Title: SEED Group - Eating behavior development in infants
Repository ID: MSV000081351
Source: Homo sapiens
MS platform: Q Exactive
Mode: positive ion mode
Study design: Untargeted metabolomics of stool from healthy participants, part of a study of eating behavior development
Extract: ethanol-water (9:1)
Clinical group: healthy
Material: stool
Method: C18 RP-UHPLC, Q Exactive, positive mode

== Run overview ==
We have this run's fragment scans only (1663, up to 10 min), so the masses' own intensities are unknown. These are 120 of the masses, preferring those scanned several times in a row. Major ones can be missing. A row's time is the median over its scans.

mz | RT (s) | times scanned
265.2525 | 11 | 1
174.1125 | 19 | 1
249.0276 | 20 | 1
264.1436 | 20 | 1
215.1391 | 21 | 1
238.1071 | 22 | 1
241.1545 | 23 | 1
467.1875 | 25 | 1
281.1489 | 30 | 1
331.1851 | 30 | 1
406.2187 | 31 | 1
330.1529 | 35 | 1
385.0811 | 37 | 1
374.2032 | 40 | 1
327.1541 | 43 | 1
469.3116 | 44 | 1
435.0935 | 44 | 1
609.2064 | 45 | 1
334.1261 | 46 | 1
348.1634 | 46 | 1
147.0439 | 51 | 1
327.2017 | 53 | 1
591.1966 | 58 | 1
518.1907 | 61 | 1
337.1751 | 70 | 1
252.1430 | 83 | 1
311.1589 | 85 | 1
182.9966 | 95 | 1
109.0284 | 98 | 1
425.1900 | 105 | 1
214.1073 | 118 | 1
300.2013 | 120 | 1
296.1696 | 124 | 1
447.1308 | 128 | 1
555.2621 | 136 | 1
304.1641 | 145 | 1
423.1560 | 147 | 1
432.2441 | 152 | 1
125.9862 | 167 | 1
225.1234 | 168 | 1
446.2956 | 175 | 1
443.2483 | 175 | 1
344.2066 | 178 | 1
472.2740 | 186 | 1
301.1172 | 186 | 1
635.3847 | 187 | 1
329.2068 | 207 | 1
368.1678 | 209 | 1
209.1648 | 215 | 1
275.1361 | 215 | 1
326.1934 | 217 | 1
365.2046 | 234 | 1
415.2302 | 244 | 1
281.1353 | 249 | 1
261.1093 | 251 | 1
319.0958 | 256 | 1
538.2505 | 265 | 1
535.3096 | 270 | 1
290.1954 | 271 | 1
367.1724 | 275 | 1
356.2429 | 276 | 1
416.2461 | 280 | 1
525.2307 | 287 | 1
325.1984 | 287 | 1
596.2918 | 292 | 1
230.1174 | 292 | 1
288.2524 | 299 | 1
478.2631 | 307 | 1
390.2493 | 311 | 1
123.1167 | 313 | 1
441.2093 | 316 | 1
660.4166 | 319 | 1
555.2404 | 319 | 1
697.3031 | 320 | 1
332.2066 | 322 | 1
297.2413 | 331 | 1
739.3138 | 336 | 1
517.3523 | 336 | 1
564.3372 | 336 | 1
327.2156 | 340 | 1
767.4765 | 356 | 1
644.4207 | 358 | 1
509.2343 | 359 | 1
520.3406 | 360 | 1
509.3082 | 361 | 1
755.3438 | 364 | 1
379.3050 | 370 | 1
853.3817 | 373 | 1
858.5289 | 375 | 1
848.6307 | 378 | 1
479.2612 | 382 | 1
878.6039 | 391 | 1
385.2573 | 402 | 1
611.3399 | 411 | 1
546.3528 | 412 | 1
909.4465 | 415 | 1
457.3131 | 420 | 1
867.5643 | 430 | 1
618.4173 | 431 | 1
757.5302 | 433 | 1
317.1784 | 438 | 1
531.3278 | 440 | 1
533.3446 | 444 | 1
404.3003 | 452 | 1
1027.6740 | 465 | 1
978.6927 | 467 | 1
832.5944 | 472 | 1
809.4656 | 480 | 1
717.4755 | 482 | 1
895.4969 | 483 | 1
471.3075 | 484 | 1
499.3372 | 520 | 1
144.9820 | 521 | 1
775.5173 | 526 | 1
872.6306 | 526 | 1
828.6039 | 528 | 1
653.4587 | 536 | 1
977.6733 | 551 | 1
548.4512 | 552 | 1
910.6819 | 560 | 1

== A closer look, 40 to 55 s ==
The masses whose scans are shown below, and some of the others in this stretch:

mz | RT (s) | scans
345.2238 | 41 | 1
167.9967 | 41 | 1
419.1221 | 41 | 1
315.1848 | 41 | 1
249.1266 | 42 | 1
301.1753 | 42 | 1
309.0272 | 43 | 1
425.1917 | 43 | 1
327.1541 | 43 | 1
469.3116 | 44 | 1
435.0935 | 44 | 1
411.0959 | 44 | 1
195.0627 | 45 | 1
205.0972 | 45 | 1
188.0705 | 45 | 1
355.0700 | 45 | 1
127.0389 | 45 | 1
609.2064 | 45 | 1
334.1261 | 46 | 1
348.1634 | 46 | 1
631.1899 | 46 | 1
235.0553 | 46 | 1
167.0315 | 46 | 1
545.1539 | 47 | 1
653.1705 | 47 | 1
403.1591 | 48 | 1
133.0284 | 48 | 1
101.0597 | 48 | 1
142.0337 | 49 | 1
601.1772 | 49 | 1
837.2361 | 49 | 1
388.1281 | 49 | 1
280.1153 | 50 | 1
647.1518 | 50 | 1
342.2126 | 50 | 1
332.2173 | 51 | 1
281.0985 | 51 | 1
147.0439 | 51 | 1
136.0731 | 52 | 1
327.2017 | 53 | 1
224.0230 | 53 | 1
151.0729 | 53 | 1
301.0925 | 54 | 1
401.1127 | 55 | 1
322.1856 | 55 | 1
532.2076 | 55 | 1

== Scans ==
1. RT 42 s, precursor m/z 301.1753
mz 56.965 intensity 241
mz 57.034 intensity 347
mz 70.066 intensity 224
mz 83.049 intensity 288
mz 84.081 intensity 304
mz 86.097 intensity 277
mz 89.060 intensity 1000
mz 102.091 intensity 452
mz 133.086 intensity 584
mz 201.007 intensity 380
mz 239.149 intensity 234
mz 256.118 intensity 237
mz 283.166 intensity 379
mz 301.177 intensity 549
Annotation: Ion formula probably C14H25N2O5+. Estimated probability 0.75.
Peaks: 301.177: precursor; 283.166: C14H23N2O4+ (H2O lost); 256.118: C12H18NO5+ (C2H7N lost); 102.091: C5H12NO+; 89.060: C4H9O2+; 86.097: C5H12N+; 84.081: C5H10N+; 83.049: C5H7O+; 70.066: C4H8N+; 57.034: C3H5O+

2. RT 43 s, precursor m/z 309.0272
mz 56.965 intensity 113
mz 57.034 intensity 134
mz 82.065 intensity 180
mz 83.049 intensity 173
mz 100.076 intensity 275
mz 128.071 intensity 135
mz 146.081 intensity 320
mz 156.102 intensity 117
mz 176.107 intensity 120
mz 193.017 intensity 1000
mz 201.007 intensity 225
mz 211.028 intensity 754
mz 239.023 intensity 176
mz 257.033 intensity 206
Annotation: Likely metal adduct ion. Estimated probability 0.55.

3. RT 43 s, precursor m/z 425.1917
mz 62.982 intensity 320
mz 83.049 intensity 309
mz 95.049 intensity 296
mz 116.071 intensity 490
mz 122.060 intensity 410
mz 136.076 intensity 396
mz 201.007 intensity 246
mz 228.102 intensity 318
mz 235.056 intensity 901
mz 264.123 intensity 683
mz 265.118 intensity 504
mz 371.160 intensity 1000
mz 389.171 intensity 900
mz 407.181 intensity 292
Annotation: Likely formula C20H28N2O8 ([M+H]+, ion C20H29N2O8+). Estimated probability 0.87. Class: Carboxylic acids and derivatives.
Peaks: 407.181: C20H27N2O7+ (H2O lost); 389.171: C20H25N2O6+ (2 H2O lost); 371.160: C20H23N2O5+ (3 H2O lost); 265.118: C13H17N2O4+; 264.123: C14H18NO4+; 235.056: C7H11N2O7+; 228.102: C14H14NO2+; 136.076: C8H10NO+; 122.060: C7H8NO+; 116.071: C5H10NO2+; 95.049: C6H7O+; 83.049: C5H7O+

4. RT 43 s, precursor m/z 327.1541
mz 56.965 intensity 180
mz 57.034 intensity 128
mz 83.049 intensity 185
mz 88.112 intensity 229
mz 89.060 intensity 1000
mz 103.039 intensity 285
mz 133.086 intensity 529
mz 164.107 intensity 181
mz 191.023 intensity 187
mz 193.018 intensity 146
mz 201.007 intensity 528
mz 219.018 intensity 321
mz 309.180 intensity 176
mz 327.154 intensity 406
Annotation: Ion formula probably C15H23N2O6+. This ion alone may not settle the call. Estimated probability 0.71.
Peaks: 327.154: precursor; 164.107: C10H14NO+; 103.039: C4H7O3+; 89.060: C4H9O2+; 88.112: C5H14N+; 83.049: C5H7O+; 57.034: C3H5O+

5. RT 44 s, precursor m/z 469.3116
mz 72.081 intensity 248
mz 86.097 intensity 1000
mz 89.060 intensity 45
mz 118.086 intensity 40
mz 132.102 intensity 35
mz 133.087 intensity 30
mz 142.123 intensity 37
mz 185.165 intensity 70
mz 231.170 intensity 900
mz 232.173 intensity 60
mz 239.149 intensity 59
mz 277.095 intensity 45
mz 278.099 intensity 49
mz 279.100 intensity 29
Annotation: Low-mass fragments fit 86.097 C5H12N+, 72.081 C4H10N+. Commonly read as 86.097 (leucine or isoleucine immonium), though other structures fit. Ranked ion formulas (unconfirmed): C21H45N2O9+ 0.09.

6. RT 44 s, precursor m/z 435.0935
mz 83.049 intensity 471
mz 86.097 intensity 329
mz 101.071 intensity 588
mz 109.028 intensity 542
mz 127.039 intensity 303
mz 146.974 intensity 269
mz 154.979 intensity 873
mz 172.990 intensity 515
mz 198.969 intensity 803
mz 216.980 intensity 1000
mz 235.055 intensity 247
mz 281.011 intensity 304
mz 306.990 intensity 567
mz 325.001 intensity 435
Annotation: Probably not a sample metabolite as such: iron adduct ion, FeC14H25N3O9+. Estimated probability 0.55.

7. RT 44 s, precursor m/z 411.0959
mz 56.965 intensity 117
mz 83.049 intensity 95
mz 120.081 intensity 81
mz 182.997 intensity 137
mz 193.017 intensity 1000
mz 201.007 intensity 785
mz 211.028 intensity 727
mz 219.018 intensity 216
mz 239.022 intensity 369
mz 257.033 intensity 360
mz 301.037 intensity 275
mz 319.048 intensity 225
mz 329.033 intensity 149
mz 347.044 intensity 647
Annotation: Low-mass fragments fit 120.081 C8H10N+, 83.049 C5H7O+. Ranked ion formulas (unconfirmed): C16H19N4O7S+ 0.30.

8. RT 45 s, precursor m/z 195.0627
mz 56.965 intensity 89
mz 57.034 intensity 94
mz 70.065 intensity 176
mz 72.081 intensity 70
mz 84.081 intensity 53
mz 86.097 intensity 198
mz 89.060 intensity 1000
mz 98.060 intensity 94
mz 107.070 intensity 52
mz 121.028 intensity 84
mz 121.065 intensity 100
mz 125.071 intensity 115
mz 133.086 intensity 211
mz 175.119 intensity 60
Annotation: Low-mass fragments fit 125.071 C6H9N2O+, 107.070 C4H11O3+, 89.060 C4H9O2+, 57.034 C3H5O+. Commonly read as 89.060 (polyethylene glycol unit), though other structures fit.

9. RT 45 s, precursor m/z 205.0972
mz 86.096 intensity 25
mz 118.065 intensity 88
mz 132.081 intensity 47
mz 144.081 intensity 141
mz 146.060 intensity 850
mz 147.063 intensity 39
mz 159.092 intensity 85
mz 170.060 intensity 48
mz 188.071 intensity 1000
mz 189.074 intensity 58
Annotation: Tryptophan, C11H12N2O2, [M+H]+, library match (level 2). SMILES NC(Cc1c[nH]c2ccccc12)C(=O)O The spectrum does not separate it from O=C(O)CNCc1c[nH]c2ccccc12. Class: Indoles and derivatives.
Peaks: 188.071: C11H10NO2+ (NH3 lost); 170.060: C11H8NO+ (H2O + NH3 lost); 159.092: C10H11N2+ (CH2O2 lost); 146.060: C9H8NO+ (C2H5NO lost); 144.081: C10H10N+ (CH3NO2 lost); 132.081: C9H10N+ (C2H3NO2 lost); 118.065: C8H8N+ (C3H5NO2 lost)

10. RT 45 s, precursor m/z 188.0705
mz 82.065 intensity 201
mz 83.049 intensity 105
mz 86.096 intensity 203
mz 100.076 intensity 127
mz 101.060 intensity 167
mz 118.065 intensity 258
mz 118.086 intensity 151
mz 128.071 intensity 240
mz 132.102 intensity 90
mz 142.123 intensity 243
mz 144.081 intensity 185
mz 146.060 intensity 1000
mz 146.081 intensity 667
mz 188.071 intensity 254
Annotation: Appears at about the same time as scan 9, and together they fit one molecule, C11H12N2O2, as [M+H]+ there and [M+H-NH3]+ here. So this ion is probably C11H10NO2+.

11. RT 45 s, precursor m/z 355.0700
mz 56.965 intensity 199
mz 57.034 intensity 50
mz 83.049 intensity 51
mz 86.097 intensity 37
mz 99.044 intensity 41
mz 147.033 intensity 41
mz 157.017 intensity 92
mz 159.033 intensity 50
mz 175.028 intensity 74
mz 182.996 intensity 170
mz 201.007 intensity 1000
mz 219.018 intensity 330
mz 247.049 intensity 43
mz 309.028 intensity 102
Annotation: Likely metal adduct ion. Estimated probability 0.51.

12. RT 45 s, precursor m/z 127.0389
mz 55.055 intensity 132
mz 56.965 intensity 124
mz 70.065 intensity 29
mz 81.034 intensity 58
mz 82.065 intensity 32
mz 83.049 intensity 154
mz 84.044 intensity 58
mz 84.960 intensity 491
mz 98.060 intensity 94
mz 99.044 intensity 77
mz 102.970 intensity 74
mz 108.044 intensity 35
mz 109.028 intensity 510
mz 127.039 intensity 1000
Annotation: Ion formula C6H7O3+; adduct and structure open. Estimated probability 1.00.
Peaks: 127.039: precursor; 109.028: C6H5O2+ (H2O lost); 99.044: C5H7O2+ (CO lost); 83.049: C5H7O+ (CO2 lost); 81.034: C5H5O+ (CH2O2 lost); 55.055: C4H7+ (C2O3 lost)

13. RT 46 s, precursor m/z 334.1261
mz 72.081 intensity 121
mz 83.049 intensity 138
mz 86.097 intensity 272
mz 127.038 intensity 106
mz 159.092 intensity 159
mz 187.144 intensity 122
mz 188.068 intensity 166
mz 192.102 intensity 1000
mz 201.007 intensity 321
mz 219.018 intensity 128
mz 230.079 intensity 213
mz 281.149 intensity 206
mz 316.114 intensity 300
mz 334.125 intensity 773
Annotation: [M+Na]+ of C15H21NO6; best candidate, uncertain: Domoic acid, CC(=CC=CC(C)C(=O)O)C1CNC(C(=O)O)C1CC(=O)O. Estimated probability 0.58. Class: Carboxylic acids and derivatives.
Structure candidates for C15H21NO6 [M+Na]+, most likely first: Domoic acid, CC(=CC=CC(C)C(=O)O)C1CNC(C(=O)O)C1CC(=O)O, p=0.58; none of these, p=0.42
Peaks: 334.125: precursor; 230.079: C11H13NNaO3+; 192.102: C11H14NO2+; 188.068: C9H11NNaO2+; 127.038: C6H7O3+; 86.097: C5H12N+; 83.049: C5H7O+; 72.081: C4H10N+

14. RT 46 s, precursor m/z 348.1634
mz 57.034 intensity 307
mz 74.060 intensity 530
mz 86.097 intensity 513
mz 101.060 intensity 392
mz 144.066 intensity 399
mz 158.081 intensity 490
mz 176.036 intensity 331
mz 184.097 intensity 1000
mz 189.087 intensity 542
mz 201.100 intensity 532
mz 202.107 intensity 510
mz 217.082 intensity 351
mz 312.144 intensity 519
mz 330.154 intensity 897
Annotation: Neutral losses: 2 H2O to 312.144. Low-mass fragments fit 158.081 C7H12NO3+, 144.066 C6H10NO3+, 101.060 C5H9O2+, 86.097 C5H12N+, 74.060 C3H8NO+, 57.034 C3H5O+. Commonly read as 86.097 (leucine or isoleucine immonium), though other structures fit.

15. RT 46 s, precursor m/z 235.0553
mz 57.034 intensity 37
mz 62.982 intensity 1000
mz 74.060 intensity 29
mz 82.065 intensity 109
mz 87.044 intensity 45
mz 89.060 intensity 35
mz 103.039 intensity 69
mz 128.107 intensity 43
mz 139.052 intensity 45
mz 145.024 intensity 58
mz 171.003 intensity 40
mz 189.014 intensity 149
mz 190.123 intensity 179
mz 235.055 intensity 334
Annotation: Neutral losses: C2H6O to 189.014. Low-mass fragments fit 103.039 C4H7O3+, 82.065 C5H8N+.

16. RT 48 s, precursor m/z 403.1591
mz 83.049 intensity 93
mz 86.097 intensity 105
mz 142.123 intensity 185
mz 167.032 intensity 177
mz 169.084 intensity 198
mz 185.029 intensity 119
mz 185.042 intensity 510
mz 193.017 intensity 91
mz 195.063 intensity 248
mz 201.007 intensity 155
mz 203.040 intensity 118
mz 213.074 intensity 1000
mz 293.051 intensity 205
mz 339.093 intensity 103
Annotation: Low-mass fragments fit 142.123 C8H16NO+, 86.097 C5H12N+, 83.049 C5H7O+.

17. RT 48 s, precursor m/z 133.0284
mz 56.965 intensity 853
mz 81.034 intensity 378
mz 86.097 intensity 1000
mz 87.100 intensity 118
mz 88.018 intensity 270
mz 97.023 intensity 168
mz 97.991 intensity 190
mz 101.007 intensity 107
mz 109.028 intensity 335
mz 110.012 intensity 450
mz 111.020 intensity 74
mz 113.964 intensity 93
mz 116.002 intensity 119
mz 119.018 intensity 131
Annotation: Neutral losses: NH3 to 116.002, H2O + NH3 to 97.991.

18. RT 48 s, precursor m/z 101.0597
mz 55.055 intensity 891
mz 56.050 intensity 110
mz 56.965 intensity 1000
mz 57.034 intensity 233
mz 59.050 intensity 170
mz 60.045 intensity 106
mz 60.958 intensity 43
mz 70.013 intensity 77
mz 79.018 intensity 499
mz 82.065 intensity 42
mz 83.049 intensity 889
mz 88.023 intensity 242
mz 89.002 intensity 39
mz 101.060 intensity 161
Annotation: Ion formula probably C5H9O2+. Estimated probability 0.78.
Peaks: 101.060: precursor; 83.049: C5H7O+ (H2O lost); 59.050: C3H7O+ (C2H2O lost); 57.034: C3H5O+ (C2H4O lost); 55.055: C4H7+ (CH2O2 lost)

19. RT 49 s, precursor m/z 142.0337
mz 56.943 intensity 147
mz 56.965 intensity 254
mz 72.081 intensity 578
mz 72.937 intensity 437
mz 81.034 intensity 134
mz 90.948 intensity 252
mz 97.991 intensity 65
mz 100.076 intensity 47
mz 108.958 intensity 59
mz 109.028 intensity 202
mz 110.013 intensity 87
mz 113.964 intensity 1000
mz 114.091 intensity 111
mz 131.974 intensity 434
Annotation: Low-mass fragments fit 81.034 C5H5O+.

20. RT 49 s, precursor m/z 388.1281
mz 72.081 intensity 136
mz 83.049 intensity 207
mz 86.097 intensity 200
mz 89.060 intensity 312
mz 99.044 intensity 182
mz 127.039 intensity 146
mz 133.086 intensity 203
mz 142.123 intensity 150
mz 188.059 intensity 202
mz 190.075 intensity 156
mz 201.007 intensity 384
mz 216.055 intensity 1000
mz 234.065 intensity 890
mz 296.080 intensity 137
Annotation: Low-mass fragments fit 142.123 C8H16NO+, 127.039 C6H7O3+, 99.044 C5H7O2+, 89.060 C4H9O2+, 86.097 C5H12N+, 83.049 C5H7O+, 72.081 C4H10N+. Commonly read as 89.060 (polyethylene glycol unit), 86.097 (leucine or isoleucine immonium), though other structures fit.

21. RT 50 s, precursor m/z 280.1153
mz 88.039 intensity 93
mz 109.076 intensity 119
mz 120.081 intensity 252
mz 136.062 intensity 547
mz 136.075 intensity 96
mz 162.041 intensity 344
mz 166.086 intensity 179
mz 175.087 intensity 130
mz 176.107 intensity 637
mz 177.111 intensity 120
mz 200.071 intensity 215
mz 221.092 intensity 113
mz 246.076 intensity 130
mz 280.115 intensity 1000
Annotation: Low-mass fragments fit 136.062 C5H6N5+, 120.081 C8H10N+, 109.076 C6H9N2+, 88.039 C3H6NO2+. Commonly read as 136.062 (protonated adenine), 120.081 (phenylalanine immonium), though other structures fit.

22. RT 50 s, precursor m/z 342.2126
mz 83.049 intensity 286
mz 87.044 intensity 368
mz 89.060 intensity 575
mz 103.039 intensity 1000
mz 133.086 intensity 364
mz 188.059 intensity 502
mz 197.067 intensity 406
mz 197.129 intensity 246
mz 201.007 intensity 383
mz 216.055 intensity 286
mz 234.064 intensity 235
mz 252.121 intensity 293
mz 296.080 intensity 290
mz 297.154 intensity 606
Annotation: Ion formula probably C14H32NO8+. This scan alone may not settle the call. Estimated probability 0.71.
Peaks: 297.154: C12H25O8+ (C2H7N lost); 103.039: C4H7O3+; 89.060: C4H9O2+; 87.044: C4H7O2+; 83.049: C5H7O+

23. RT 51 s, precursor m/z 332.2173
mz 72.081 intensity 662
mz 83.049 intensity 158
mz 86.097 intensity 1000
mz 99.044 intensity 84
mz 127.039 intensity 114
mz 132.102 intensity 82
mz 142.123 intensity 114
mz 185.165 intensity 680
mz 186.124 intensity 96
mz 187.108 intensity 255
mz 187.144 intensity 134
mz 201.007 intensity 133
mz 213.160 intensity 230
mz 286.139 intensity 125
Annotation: Likely formula C15H29N3O5 ([M+H]+, ion C15H30N3O5+). Estimated probability 0.95.
Peaks: 213.160: C11H21N2O2+; 187.144: C9H19N2O2+; 187.108: C8H15N2O3+; 186.124: C8H16N3O2+; 185.165: C10H21N2O+; 142.123: C8H16NO+; 132.102: C6H14NO2+; 127.039: C6H7O3+; 99.044: C5H7O2+; 86.097: C5H12N+; 83.049: C5H7O+; 72.081: C4H10N+

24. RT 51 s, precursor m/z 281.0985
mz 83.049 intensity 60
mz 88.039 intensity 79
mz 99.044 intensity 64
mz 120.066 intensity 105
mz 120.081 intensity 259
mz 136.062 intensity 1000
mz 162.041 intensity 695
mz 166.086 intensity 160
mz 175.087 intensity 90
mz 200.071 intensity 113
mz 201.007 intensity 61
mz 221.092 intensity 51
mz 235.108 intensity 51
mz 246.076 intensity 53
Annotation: Likely formula C10H12N6O4 ([M+H]+, ion C10H13N6O4+). Estimated probability 0.97.
Structure candidates for C10H12N6O4 [M+H]+, most likely first: 3-hydroxy-2-(7H-purin-6-ylcarbamoylamino)butanoic acid, CC(O)C(NC(=O)Nc1ncnc2nc[nH]c12)C(=O)O, p=0.47; none of these, p=0.53
Peaks: 162.041: C6H4N5O+; 136.062: C5H6N5+; 120.066: C4H10NO3+; 99.044: C5H7O2+; 88.039: C3H6NO2+; 83.049: C5H7O+

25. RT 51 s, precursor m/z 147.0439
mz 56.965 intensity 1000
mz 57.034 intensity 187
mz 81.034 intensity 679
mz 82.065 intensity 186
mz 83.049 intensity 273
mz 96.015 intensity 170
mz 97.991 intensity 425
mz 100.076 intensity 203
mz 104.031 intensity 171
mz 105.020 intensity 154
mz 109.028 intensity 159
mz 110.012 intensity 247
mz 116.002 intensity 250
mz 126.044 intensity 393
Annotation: Neutral losses: CH5N to 116.002. Low-mass fragments fit 100.076 C5H10NO+, 83.049 C5H7O+, 82.065 C5H8N+, 81.034 C5H5O+, 57.034 C3H5O+.

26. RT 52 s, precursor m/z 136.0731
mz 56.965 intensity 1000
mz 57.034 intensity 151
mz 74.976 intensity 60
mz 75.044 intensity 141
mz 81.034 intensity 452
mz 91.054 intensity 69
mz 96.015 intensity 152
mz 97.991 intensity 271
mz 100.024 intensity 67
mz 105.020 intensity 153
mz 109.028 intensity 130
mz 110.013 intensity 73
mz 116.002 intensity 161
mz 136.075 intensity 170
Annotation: Ion formula C6H11NNaO+; adduct and structure open. This ion alone may not settle the call. Much of the strong signal is not assigned to this ion.

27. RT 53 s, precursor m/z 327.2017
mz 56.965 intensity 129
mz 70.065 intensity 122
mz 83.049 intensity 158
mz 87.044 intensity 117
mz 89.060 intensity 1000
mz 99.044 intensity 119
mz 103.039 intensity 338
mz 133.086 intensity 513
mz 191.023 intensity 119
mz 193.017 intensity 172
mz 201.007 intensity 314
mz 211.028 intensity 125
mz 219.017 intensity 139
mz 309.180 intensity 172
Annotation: Low-mass fragments fit 103.039 C4H7O3+, 99.044 C5H7O2+, 89.060 C4H9O2+, 87.044 C4H7O2+, 83.049 C5H7O+, 70.065 C4H8N+. Commonly read as 89.060 (polyethylene glycol unit), though other structures fit.

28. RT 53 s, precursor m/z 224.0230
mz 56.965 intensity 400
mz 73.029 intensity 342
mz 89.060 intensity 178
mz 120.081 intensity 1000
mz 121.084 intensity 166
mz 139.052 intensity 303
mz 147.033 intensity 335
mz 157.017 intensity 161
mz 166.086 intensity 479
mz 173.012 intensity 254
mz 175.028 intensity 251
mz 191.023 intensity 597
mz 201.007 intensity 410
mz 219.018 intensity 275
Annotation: Probably not a sample metabolite as such: calcium adduct ion, CaC8H10NO4+. Estimated probability 0.51.

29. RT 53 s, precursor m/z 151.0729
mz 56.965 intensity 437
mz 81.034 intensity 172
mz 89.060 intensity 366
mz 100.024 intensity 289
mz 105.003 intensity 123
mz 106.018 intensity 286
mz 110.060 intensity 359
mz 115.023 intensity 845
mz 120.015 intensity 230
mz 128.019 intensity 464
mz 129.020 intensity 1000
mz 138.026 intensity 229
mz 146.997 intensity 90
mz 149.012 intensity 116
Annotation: Low-mass fragments fit 110.060 C6H8NO+, 89.060 C4H9O2+, 81.034 C5H5O+. Commonly read as 89.060 (polyethylene glycol unit), though other structures fit.

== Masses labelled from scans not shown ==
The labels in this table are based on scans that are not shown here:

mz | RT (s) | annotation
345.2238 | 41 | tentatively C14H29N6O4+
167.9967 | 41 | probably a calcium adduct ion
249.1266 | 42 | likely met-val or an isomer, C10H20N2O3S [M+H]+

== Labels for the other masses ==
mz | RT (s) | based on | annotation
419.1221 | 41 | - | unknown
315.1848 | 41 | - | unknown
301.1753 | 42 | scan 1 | tentatively C14H25N2O5+
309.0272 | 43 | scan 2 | probably a metal adduct ion
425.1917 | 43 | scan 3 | probably C20H28N2O8 [M+H]+
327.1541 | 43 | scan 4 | tentatively C15H23N2O6+
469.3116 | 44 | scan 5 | unknown
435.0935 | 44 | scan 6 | probably an iron adduct ion
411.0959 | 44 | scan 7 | unknown
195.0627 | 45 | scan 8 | unknown
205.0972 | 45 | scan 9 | putatively Tryptophan or an isomer, C11H12N2O2 [M+H]+
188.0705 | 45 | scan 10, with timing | probably [M+H-NH3]+ of the molecule that gives 205.0972 (putatively Tryptophan or an isomer)
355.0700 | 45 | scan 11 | probably a metal adduct ion
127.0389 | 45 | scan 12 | C6H7O3+
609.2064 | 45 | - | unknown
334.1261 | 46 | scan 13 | tentatively Domoic acid, C15H21NO6 [M+Na]+
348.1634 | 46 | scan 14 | unknown
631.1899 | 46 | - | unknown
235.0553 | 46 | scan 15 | unknown
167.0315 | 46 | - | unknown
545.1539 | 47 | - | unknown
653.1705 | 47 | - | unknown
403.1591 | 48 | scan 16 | unknown
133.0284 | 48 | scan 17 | unknown
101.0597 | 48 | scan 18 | tentatively C5H9O2+
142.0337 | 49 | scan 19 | unknown
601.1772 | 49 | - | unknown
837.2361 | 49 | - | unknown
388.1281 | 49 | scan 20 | unknown
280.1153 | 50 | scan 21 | unknown
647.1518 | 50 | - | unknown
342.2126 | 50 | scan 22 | tentatively C14H32NO8+
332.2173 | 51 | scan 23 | probably C15H29N3O5 [M+H]+
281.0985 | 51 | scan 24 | probably C10H12N6O4 [M+H]+
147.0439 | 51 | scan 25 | unknown
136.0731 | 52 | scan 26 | probably C6H11NNaO+ (the spectrum may be mixed)
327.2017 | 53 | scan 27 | unknown
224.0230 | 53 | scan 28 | probably a calcium adduct ion
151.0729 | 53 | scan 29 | unknown
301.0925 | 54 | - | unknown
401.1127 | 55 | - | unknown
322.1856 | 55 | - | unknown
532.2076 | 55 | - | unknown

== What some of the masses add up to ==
- At 45 s, 2 masses probably come from one molecule, putatively Tryptophan or an isomer (C11H12N2O2): 205.0972 [M+H]+ and 188.0705 [M+H-NH3]+.